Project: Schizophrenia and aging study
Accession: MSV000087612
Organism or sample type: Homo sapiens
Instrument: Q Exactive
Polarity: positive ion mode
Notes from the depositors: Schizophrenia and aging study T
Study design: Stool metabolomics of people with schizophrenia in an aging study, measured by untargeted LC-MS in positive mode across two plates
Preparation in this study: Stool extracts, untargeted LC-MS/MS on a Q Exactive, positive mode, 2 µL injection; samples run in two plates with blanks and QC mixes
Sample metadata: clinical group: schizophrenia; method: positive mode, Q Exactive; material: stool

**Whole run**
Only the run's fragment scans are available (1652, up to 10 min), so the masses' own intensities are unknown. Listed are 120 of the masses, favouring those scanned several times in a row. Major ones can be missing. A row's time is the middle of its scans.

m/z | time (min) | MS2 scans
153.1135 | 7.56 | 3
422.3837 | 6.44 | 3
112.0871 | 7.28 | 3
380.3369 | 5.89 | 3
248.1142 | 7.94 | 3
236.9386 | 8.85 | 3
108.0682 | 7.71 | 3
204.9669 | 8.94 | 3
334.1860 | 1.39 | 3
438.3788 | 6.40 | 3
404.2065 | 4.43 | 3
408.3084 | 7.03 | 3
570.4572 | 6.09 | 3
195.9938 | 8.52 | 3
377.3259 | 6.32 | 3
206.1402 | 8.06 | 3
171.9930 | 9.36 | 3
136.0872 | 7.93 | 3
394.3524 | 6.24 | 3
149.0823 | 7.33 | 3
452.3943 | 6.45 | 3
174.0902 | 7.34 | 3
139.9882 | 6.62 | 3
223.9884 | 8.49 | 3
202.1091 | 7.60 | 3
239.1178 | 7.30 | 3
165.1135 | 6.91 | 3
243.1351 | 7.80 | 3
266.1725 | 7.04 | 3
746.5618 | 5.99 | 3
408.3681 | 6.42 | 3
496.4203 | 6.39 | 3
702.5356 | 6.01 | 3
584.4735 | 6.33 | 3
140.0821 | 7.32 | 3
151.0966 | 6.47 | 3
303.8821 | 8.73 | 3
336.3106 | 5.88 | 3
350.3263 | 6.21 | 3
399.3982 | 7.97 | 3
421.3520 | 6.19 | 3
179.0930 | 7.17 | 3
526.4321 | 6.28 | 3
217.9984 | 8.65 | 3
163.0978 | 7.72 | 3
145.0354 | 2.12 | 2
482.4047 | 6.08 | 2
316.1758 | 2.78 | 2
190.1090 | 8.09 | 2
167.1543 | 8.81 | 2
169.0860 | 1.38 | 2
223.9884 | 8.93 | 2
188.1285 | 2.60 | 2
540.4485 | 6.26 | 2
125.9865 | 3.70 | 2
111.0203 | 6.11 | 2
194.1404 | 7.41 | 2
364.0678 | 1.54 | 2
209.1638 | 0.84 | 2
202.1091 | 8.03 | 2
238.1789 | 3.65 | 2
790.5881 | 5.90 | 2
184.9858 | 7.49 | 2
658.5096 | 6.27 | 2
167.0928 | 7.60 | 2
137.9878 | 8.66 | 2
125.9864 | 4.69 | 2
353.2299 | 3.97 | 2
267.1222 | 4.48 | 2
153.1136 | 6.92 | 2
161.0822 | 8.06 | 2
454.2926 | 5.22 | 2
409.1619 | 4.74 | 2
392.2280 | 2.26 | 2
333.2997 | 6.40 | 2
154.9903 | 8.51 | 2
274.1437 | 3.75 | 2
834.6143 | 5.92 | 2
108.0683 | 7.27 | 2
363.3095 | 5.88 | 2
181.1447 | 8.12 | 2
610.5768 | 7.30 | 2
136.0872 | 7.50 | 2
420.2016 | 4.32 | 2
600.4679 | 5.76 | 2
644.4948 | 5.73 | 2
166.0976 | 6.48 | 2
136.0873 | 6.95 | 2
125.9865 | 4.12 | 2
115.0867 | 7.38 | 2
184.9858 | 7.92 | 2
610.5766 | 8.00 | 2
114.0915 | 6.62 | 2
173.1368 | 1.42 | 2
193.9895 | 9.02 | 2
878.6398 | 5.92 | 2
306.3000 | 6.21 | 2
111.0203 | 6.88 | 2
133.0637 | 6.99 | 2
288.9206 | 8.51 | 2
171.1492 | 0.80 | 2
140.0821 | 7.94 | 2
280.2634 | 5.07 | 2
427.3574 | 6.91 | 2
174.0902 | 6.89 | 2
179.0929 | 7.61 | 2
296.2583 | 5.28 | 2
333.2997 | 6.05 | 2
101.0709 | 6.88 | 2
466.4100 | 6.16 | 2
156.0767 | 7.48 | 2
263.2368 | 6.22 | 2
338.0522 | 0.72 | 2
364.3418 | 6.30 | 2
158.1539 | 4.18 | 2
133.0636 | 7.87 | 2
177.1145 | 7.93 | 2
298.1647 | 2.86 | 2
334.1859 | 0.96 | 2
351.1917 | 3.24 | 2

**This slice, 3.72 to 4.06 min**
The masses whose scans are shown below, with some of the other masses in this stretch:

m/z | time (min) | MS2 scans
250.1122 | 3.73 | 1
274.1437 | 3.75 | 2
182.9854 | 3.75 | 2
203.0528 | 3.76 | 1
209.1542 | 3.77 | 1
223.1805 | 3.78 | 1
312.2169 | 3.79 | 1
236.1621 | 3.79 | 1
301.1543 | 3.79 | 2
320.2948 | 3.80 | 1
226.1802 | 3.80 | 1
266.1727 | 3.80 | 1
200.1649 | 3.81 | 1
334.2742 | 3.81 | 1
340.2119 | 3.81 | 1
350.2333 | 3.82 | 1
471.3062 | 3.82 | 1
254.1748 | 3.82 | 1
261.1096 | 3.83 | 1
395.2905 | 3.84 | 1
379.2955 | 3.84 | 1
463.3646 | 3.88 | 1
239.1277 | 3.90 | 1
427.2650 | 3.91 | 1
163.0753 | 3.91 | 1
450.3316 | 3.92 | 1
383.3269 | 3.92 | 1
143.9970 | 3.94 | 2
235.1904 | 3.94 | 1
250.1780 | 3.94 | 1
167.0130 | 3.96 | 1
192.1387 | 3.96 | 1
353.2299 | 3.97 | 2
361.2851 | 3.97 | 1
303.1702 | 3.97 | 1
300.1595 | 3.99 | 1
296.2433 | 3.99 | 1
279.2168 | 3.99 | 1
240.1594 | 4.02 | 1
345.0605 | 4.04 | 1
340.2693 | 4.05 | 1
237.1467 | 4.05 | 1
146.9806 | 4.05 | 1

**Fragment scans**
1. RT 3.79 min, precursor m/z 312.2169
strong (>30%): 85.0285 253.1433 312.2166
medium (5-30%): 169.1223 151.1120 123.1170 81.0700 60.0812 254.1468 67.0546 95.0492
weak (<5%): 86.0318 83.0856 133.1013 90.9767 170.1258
Lipid: CAR 10:2 (C17H29NO4, [M+H]+).
Fragment ions:
  60.0812 C3H10N+
  67.0546 C5H7+
  81.0700 C6H9+
  85.0285 C4H5O2+
  95.0492 C6H7O+
  123.1170 C9H15+
  151.1120 C10H15O+
  169.1223 C10H17O2+
  253.1433 C14H21O4+ (loss of C3H9N)
  312.2166 C17H30NO4+ precursor

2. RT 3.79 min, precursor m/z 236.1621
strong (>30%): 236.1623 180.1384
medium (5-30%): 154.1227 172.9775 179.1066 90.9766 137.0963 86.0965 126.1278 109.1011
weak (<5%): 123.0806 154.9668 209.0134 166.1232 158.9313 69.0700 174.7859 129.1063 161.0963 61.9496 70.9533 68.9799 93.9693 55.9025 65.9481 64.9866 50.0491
Composition C12H23NNaO2+; not identified further. This ion alone may not settle the call. (p = 0.96).
Fragment ions:
  69.0700 C5H9+
  86.0965 C5H12N+
  109.1011 C8H13+
  123.0806 C8H11O+
  126.1278 C8H16N+
  137.0963 C9H13O+
  154.1227 C9H16NO+ (loss of C3H7NaO)
  166.1232 C10H16NO+
  180.1384 C11H18NO+
  236.1623 C12H23NNaO2+ precursor

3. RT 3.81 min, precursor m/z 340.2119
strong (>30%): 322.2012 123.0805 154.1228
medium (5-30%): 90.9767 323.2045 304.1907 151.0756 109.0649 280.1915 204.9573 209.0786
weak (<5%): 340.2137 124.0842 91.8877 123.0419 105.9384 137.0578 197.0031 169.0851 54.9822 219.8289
Composition C18H30NO5+; not identified further. (p = 0.93).
Fragment ions:
  109.0649 C7H9O+
  123.0805 C8H11O+
  151.0756 C9H11O2+
  154.1228 C9H16NO+
  280.1915 C16H26NO3+ (loss of C2H4O2)
  304.1907 C18H26NO3+ (loss of 2 H2O)
  322.2012 C18H28NO4+ (loss of H2O)
  340.2137 C18H30NO5+ precursor

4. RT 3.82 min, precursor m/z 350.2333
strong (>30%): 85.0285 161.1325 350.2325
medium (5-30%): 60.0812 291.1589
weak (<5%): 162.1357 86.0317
Composition C20H32NO4+; not identified further. (p = 1.00). Likely class: Fatty Acyls.
Fragment ions:
  60.0812 C3H10N+
  85.0285 C4H5O2+
  161.1325 C12H17+
  291.1589 C17H23O4+ (loss of C3H9N)
  350.2325 C20H32NO4+ precursor

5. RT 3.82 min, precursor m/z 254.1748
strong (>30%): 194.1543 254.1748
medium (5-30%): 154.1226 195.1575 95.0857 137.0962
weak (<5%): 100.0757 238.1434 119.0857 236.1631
Composition C14H24NO3+; not identified further. (p = 0.97).
Fragment ions:
  95.0857 C7H11+
  100.0757 C5H10NO+
  137.0962 C9H13O+
  154.1226 C9H16NO+
  194.1543 C12H20NO+ (loss of C2H4O2)
  254.1748 C14H24NO3+ precursor

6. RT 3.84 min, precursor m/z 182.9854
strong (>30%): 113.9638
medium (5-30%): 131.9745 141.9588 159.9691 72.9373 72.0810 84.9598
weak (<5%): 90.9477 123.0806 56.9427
Reads as inorganic or metal-containing ion. (p = 0.80)

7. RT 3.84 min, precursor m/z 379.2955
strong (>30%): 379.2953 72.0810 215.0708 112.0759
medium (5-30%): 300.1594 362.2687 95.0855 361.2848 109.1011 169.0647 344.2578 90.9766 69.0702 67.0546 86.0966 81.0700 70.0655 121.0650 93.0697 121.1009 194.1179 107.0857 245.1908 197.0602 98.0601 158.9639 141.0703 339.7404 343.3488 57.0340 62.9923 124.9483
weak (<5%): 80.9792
Ion C22H39N2O3+, likely [M+H]+ of C22H38N2O3; structure open. (p = 0.71).
Fragment ions:
  57.0340 C3H5O+
  67.0546 C5H7+
  69.0702 C5H9+
  70.0655 C4H8N+
  72.0810 C4H10N+
  81.0700 C6H9+
  86.0966 C5H12N+
  93.0697 C7H9+
  95.0855 C7H11+
  98.0601 C5H8NO+
  107.0857 C8H11+
  109.1011 C8H13+
  112.0759 C6H10NO+
  121.0650 C8H9O+
  121.1009 C9H13+
  141.0703 C11H9+
  169.0647 C12H9O+
  194.1179 C11H16NO2+
  245.1908 C17H25O+
  344.2578 C22H34NO2+ (loss of H2O + NH3)
  361.2848 C22H37N2O2+ (loss of H2O)
  362.2687 C22H36NO3+ (loss of NH3)
  379.2953 C22H39N2O3+ precursor

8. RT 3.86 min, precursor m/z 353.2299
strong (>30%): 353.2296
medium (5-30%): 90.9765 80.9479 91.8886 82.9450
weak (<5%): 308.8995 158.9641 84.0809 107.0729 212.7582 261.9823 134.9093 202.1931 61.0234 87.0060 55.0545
Low-mass fragments fit 84.0809 C5H10N+, 55.0545 C4H7+. Commonly read as 84.0809 (lysine or pipecolate immonium), though other structures fit. Formula: undetermined. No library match.

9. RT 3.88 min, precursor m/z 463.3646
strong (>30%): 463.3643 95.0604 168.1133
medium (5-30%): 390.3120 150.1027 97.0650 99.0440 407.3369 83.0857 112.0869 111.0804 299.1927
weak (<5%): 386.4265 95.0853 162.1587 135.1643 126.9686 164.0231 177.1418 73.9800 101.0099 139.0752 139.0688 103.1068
Low-mass fragments fit 168.1133 C8H14N3O+, 150.1027 C8H12N3+, 112.0869 C5H10N3+, 111.0804 C7H11O+, 99.0440 C5H7O2+, 97.0650 C6H9O+, 95.0853 C7H11+, 95.0604 C5H7N2+, 83.0857 C6H11+. Candidate ion formulas, none certain: C26H47N4O3+ 0.18. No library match.

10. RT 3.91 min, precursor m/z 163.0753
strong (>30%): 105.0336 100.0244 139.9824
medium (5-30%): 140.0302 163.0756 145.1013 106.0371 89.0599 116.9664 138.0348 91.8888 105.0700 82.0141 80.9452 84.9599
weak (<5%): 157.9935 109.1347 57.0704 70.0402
Composition C10H11O2+; not identified further. Possibly formed in the source.

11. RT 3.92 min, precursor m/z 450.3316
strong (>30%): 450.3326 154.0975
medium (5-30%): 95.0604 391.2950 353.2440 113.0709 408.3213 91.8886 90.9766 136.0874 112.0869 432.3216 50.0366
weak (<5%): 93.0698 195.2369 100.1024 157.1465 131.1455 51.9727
Neutral losses: H2O to 432.3216, C2H2O to 408.3213. Candidate ion formulas, none certain: C25H44N3O4+ 0.70. If right, neutral C25H43N3O4, [M+H]+. Assuming C25H44N3O4+: peaks explained: 432.3216 C25H42N3O3+, 408.3213 C23H42N3O3+, 391.2950 C23H39N2O3+, 353.2440 C19H33N2O4+, 154.0975 C7H12N3O+, 136.0874 C7H10N3+, 113.0709 C5H9N2O+, 112.0869 C5H10N3+, 95.0604 C5H7N2+, 93.0698 C7H9+. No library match.

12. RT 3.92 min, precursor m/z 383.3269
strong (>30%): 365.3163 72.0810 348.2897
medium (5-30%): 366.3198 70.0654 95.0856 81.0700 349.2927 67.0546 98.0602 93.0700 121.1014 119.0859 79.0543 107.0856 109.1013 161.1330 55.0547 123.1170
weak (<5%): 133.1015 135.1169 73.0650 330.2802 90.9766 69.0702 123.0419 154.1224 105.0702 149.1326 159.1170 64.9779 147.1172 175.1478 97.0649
Ion C22H43N2O3+, likely [M+H]+ of C22H42N2O3; structure open. (p = 0.96).
Fragment ions:
  55.0547 C4H7+
  67.0546 C5H7+
  69.0702 C5H9+
  70.0654 C4H8N+
  72.0810 C4H10N+
  73.0650 C4H9O+
  79.0543 C6H7+
  81.0700 C6H9+
  93.0700 C7H9+
  95.0856 C7H11+
  98.0602 C5H8NO+
  107.0856 C8H11+
  109.1013 C8H13+
  119.0859 C9H11+
  121.1014 C9H13+
  123.1170 C9H15+
  133.1015 C10H13+
  135.1169 C10H15+
  161.1330 C12H17+
  330.2802 C22H36NO+ (loss of 2 H2O + NH3)
  348.2897 C22H38NO2+ (loss of H2O + NH3)
  365.3163 C22H41N2O2+ (loss of H2O)

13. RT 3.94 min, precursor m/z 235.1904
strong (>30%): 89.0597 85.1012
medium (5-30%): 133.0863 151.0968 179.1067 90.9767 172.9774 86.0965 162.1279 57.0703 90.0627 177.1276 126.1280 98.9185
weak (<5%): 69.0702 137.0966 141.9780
Low-mass fragments fit 162.1279 C11H16N+, 151.0968 C6H15O4+, 133.0863 C6H13O3+, 126.1280 C8H16N+, 89.0597 C4H9O2+, 86.0965 C5H12N+, 85.1012 C6H13+, 57.0703 C4H9+. Commonly read as 133.0863 (polyethylene glycol unit), 89.0597 (polyethylene glycol unit), though other structures fit. Formula: undetermined. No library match.

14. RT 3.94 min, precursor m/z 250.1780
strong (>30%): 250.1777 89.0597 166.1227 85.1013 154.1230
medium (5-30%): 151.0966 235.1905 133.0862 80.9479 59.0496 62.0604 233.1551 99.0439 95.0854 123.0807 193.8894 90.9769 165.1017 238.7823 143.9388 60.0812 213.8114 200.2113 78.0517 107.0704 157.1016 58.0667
Ion formula probably C13H25NNaO2+. This ion alone may not settle the call. (p = 0.87).
Fragment ions:
  59.0496 C3H7O+
  60.0812 C3H10N+
  62.0604 C2H8NO+
  85.1013 C6H13+
  95.0854 C7H11+
  99.0439 C5H7O2+
  123.0807 C8H11O+
  154.1230 C9H16NO+ (loss of C4H9NaO)
  166.1227 C10H16NO+
  250.1777 C13H25NNaO2+ precursor

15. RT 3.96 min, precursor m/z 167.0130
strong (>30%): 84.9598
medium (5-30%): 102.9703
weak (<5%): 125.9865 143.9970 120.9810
Reads as inorganic or metal-containing ion. (p = 0.80)

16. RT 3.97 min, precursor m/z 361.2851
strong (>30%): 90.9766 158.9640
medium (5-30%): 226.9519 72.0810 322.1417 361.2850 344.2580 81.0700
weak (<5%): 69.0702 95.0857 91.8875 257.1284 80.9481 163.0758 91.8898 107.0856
Composition C22H37N2O2+; not identified further. This scan alone may not settle the call. Some main peaks are unassigned, so the spectrum may be mixed.

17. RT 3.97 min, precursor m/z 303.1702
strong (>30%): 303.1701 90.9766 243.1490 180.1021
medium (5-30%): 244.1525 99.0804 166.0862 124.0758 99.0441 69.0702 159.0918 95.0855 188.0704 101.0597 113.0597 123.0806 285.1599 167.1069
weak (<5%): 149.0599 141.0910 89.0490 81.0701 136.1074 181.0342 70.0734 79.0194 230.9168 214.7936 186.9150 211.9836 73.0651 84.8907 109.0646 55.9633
Ion C17H23N2O3+, likely [M+H]+ of C17H22N2O3; structure open. (p = 0.86).
Possible structures for C17H22N2O3 [M+H]+ (probability):
  CCC1=C(C)C(=O)NC1=Cc1[nH]c(C)c(CCC(=O)O)c1C (28%)
  something else (72%)
Fragment ions:
  69.0702 C5H9+
  73.0651 C4H9O+
  81.0701 C6H9+
  95.0855 C7H11+
  99.0441 C5H7O2+
  99.0804 C6H11O+
  101.0597 C5H9O2+
  109.0646 C7H9O+
  113.0597 C6H9O2+
  123.0806 C8H11O+
  124.0758 C7H10NO+
  141.0910 C8H13O2+
  149.0599 C9H9O2+
  159.0918 C10H11N2+
  166.0862 C9H12NO2+
  167.1069 C10H15O2+
  180.1021 C10H14NO2+
  188.0704 C11H10NO2+
  243.1490 C15H19N2O+ (loss of C2H4O2)
  285.1599 C17H21N2O2+ (loss of H2O)
  303.1701 C17H23N2O3+ precursor

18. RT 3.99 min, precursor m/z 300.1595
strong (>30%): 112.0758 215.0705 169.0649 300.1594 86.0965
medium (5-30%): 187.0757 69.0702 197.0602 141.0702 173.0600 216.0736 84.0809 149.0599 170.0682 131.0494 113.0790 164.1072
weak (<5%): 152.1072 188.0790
Tentatively O=C(C=CC=CC=Cc1ccc(O)c(O)c1)N1CCCCC1 (C18H21NO3, [M+H]+). (p = 0.56).
Possible structures for C18H21NO3 [M+H]+ (probability):
  O=C(C=CC=CC=Cc1ccc(O)c(O)c1)N1CCCCC1 (56%)
  something else (44%)
Fragment ions:
  69.0702 C5H9+
  84.0809 C5H10N+
  86.0965 C5H12N+
  112.0758 C6H10NO+
  131.0494 C9H7O+
  141.0702 C11H9+
  149.0599 C9H9O2+
  152.1072 C9H14NO+
  164.1072 C10H14NO+
  169.0649 C12H9O+
  173.0600 C11H9O2+
  187.0757 C12H11O2+
  197.0602 C13H9O2+
  215.0705 C13H11O3+ (loss of C5H11N)
  300.1594 C18H22NO3+ precursor

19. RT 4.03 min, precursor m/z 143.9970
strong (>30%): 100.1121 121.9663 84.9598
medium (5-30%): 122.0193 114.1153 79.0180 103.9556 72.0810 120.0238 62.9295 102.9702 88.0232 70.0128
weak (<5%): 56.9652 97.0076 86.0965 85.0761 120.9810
Low-mass fragments fit 79.0180 C5H3O+. Formula: undetermined. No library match.

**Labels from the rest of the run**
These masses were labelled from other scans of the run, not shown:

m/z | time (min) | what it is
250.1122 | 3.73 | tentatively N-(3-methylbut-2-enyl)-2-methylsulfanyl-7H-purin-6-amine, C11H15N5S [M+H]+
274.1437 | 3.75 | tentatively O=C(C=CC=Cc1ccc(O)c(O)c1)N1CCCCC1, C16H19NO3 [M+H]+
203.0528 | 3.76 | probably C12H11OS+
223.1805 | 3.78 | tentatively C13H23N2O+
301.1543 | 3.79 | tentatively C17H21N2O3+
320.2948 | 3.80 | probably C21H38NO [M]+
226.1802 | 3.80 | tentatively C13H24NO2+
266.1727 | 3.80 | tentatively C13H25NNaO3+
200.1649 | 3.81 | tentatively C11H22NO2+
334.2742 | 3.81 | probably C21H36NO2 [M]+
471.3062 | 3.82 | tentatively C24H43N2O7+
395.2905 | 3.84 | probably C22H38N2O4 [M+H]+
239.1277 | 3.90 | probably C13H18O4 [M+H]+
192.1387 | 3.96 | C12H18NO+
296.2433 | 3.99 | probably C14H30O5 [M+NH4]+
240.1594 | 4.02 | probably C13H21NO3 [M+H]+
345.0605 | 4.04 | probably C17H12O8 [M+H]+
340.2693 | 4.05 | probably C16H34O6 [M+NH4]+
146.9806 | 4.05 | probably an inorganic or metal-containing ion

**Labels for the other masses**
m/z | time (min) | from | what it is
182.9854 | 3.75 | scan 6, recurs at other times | probably an inorganic or metal-containing ion (perhaps background, or a peak's tail)
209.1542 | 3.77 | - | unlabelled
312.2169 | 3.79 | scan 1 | CAR 10:2, C17H29NO4 [M+H]+
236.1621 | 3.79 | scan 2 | probably C12H23NNaO2+
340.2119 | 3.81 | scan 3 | C18H30NO5+
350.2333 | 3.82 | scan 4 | C20H32NO4+
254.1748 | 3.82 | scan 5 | C14H24NO3+
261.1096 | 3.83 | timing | probably [M+Na]+ of the molecule that gives 239.1277 (C13H18O4)
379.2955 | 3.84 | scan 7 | probably C22H38N2O3 [M+H]+
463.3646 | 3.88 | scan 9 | unlabelled
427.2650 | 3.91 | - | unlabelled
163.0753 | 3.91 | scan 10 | probably C10H11O2+
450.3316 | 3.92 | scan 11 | unlabelled
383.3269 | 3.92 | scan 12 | probably C22H42N2O3 [M+H]+
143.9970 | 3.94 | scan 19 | unlabelled
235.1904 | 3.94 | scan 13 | unlabelled
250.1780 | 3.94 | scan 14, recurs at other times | tentatively C13H25NNaO2+ (perhaps background, or a peak's tail)
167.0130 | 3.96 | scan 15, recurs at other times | probably an inorganic or metal-containing ion (perhaps background, or a peak's tail)
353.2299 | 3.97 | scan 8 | unlabelled
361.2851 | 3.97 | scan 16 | probably C22H37N2O2+ (the spectrum may be mixed)
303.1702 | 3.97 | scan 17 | probably C17H22N2O3 [M+H]+
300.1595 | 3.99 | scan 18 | tentatively O=C(C=CC=CC=Cc1ccc(O)c(O)c1)N1CCCCC1, C18H21NO3 [M+H]+
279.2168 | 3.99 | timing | probably [M+H]+ of the molecule that gives 296.2433 (C14H30O5)
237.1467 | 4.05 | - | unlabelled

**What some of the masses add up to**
- At 3.90 min, 2 masses probably come from one molecule, C13H18O4: 239.1277 [M+H]+ and 261.1096 [M+Na]+.
- At 3.99 min, 2 masses probably come from one molecule, C14H30O5: 296.2433 [M+NH4]+ and 279.2168 [M+H]+.